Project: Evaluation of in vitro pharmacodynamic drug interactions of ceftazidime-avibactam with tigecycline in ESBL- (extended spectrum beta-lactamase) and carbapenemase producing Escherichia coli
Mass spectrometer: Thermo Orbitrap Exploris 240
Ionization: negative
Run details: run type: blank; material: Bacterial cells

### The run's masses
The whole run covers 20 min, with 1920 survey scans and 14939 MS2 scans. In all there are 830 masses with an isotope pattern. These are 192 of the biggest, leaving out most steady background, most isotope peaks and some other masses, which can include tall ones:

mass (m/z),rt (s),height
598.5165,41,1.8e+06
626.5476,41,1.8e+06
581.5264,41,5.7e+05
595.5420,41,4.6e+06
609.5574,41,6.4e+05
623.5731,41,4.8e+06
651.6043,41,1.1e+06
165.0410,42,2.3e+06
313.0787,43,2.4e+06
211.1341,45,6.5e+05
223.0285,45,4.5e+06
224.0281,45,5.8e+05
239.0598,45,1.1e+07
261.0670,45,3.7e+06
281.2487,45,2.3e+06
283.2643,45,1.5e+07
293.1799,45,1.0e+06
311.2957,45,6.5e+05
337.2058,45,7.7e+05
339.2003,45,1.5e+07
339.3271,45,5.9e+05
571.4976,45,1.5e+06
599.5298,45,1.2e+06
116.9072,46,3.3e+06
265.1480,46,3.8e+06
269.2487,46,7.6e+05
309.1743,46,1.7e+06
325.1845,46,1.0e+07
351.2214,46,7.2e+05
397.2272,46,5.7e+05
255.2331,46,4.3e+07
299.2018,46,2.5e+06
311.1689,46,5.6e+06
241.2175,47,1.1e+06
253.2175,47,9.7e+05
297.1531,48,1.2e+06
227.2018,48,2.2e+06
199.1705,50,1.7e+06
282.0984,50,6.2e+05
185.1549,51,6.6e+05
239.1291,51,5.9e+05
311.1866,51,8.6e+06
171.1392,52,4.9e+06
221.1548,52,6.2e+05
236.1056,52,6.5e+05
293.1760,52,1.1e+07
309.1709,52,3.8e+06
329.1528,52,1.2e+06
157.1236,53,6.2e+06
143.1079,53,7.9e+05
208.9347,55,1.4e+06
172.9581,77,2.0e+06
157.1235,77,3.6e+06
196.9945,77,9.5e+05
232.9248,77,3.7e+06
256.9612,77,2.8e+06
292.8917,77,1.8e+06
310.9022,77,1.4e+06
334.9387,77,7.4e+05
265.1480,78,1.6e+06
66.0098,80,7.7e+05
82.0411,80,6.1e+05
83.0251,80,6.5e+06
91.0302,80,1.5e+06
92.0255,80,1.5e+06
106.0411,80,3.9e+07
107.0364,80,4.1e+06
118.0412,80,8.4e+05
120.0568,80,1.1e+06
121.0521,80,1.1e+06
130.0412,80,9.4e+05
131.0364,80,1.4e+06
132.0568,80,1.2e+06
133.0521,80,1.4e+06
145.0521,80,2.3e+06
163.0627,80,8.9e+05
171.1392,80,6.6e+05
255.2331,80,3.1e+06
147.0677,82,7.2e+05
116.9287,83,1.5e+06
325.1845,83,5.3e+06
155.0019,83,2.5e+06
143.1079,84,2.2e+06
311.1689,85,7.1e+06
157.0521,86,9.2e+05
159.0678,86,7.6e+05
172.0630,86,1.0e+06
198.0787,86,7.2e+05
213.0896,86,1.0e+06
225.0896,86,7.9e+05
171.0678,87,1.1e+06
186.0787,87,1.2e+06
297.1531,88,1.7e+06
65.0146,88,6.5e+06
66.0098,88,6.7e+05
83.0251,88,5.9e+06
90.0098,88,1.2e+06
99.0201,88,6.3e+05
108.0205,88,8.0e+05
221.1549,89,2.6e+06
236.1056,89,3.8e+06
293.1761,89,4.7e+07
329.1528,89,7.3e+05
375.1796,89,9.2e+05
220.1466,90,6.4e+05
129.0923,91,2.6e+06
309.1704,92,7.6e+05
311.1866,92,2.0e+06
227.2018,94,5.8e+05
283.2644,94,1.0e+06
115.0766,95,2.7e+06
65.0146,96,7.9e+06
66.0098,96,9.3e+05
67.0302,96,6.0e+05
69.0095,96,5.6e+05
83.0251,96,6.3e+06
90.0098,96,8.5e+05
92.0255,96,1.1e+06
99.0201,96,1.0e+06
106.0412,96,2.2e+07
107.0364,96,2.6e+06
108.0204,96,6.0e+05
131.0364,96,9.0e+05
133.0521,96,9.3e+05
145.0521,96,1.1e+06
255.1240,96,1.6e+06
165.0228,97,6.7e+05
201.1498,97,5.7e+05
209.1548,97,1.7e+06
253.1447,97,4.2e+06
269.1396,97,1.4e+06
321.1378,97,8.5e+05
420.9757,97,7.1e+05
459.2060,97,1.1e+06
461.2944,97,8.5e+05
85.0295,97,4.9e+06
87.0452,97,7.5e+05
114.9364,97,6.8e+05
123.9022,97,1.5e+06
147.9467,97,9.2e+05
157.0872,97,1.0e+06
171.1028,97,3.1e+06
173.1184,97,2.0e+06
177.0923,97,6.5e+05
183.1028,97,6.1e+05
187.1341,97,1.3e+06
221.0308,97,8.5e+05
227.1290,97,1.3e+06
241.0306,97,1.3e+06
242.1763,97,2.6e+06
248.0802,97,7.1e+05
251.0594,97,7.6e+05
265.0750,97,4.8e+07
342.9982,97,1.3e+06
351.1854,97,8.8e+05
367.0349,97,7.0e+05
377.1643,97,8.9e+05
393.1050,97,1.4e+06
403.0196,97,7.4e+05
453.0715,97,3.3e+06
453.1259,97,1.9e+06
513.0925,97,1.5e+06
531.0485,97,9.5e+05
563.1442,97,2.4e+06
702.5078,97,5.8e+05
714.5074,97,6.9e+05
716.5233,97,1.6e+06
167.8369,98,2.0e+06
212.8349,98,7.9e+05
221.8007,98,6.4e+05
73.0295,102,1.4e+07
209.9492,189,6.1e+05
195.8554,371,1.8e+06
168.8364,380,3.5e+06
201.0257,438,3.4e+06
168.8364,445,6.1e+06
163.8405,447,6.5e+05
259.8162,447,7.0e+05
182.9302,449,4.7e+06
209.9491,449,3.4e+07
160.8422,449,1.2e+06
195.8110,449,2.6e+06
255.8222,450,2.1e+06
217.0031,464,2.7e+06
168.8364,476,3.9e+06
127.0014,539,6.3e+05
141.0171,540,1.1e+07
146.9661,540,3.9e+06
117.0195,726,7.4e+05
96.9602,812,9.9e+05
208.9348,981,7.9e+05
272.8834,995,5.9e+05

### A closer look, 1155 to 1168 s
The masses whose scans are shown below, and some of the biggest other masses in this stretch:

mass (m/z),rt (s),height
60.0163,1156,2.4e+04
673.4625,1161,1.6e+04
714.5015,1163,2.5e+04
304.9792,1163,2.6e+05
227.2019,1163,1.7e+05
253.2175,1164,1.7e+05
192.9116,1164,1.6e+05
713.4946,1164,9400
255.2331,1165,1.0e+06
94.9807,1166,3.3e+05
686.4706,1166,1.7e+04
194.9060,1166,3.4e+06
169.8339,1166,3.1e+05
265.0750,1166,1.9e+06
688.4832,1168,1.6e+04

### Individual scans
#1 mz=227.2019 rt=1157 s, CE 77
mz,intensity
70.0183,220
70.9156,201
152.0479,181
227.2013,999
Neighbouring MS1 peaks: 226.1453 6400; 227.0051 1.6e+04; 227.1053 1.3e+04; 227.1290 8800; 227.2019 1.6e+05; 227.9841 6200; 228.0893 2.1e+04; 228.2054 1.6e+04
Ion formula C14H27O2-; adduct and structure open. A better scan would help confirm this.

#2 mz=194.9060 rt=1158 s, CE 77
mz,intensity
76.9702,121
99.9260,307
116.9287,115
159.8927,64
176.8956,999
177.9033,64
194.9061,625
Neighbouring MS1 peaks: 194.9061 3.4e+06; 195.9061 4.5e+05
Reads as inorganic or metal-containing ion. (p = 0.80)

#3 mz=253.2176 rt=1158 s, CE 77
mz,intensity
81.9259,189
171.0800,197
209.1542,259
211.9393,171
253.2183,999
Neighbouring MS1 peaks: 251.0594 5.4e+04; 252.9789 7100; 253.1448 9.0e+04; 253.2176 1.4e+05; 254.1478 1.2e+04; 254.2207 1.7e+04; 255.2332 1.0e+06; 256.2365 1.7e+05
Ion formula C16H29O2-; adduct and structure open. A better scan would help confirm this.

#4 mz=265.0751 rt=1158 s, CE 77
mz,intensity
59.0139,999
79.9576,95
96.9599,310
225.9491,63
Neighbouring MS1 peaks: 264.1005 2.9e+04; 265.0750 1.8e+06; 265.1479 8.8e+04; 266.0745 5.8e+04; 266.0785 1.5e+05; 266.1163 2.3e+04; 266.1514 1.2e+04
Ion formula probably C10H17O6S-. A better scan would help confirm this. (p = 0.87)

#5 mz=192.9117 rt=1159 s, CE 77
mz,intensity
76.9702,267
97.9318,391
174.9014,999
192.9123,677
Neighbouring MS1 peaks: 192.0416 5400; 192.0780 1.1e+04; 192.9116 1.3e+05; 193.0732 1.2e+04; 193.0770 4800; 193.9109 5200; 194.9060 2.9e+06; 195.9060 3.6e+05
Reads as inorganic or metal-containing ion. A better scan would help confirm this. (p = 0.78)

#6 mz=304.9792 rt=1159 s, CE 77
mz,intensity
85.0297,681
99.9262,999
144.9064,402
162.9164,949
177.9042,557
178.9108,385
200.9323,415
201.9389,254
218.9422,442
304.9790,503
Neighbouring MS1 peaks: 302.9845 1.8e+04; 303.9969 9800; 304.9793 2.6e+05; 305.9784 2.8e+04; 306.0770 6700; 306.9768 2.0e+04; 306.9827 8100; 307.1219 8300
Reads as inorganic or metal-containing ion. (p = 0.80)

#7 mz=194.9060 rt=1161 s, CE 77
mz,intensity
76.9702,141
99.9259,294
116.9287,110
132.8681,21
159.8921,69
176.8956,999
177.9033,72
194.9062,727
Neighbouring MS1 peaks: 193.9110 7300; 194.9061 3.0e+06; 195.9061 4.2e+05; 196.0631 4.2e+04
Reads as inorganic or metal-containing ion. (p = 0.80)

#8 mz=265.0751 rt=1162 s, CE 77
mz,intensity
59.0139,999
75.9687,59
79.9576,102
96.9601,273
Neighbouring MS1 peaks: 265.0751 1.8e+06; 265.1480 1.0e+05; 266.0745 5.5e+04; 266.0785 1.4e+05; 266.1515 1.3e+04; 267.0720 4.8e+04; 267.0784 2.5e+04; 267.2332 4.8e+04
Ion formula C10H17O6S-; adduct and structure open. A better scan would help confirm this. (p = 0.93)

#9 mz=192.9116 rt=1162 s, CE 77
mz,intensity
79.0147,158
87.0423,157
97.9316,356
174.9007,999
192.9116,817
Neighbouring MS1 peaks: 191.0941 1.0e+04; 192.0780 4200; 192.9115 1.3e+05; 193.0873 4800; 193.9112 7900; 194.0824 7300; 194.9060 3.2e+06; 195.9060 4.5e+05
Reads as inorganic or metal-containing ion. (p = 0.80)

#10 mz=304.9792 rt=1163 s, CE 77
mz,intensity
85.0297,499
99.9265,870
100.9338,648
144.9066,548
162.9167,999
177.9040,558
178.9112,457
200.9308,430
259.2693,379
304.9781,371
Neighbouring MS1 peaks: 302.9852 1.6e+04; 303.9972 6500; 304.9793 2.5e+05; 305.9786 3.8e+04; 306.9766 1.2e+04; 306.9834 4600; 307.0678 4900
Reads as inorganic or metal-containing ion. (p = 0.80)

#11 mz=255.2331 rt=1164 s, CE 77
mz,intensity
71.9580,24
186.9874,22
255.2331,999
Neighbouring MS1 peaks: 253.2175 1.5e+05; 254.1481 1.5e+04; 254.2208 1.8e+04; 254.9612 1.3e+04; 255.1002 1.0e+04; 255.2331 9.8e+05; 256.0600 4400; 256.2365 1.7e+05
Ion formula probably C16H31O2-. A better scan would help confirm this.

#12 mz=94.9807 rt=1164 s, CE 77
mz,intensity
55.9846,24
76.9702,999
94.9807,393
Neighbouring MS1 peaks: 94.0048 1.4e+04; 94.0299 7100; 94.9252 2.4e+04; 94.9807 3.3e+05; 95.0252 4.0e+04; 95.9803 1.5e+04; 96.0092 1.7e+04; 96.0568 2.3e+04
Likely formula CH4O3S ([M-H]-, ion CH3O3S-). A better scan would help confirm this. (p = 0.71).
Ranked candidates for CH4O3S [M-H]-: Methanesulfonic acid, CS(=O)(=O)O 29%; C=S(=O)(O)O 5%; hydroxymethanesulfinic acid, O=S(O)CO 3%; other 63%

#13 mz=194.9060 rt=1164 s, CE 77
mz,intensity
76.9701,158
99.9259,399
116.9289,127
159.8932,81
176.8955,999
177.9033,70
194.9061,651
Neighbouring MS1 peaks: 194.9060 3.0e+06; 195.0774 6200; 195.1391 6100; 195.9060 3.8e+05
Reads as inorganic or metal-containing ion. (p = 0.80)

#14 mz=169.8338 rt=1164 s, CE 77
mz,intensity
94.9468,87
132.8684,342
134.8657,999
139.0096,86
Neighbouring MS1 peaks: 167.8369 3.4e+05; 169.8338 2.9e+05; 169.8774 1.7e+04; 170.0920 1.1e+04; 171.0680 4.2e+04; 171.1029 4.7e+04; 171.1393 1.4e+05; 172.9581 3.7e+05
Reads as inorganic or metal-containing ion. (p = 0.65)

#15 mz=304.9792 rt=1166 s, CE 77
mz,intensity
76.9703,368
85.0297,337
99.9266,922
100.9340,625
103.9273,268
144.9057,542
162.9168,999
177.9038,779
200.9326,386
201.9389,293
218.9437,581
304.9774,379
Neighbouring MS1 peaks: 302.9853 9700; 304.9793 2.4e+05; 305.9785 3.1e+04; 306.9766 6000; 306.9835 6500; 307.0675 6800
Reads as inorganic or metal-containing ion. (p = 0.80)

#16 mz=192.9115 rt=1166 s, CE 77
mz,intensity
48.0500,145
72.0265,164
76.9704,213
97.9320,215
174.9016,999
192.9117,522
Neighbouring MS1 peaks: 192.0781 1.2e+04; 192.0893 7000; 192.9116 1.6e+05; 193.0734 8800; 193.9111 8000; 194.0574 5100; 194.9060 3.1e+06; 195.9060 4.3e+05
Reads as inorganic or metal-containing ion. A better scan would help confirm this. (p = 0.78)

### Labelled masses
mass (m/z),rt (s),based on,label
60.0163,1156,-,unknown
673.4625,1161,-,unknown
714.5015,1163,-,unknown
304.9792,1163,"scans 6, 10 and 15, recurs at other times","probably an inorganic or metal-containing ion (perhaps background, or a peak's tail)"
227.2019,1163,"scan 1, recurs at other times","probably C14H27O2- (perhaps background, or a peak's tail)"
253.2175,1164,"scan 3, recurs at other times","probably C16H29O2- (perhaps background, or a peak's tail)"
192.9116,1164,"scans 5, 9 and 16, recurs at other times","probably an inorganic or metal-containing ion (perhaps background, or a peak's tail)"
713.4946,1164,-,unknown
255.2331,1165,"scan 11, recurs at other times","tentatively C16H31O2- (perhaps background, or a peak's tail)"
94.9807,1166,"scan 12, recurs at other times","probably CH4O3S [M-H]- (perhaps background, or a peak's tail)"
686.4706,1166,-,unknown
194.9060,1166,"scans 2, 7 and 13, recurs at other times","probably an inorganic or metal-containing ion (perhaps background, or a peak's tail)"
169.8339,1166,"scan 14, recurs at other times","probably an inorganic or metal-containing ion (perhaps background, or a peak's tail)"
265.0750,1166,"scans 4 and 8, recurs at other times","tentatively C10H17O6S- (perhaps background, or a peak's tail)"
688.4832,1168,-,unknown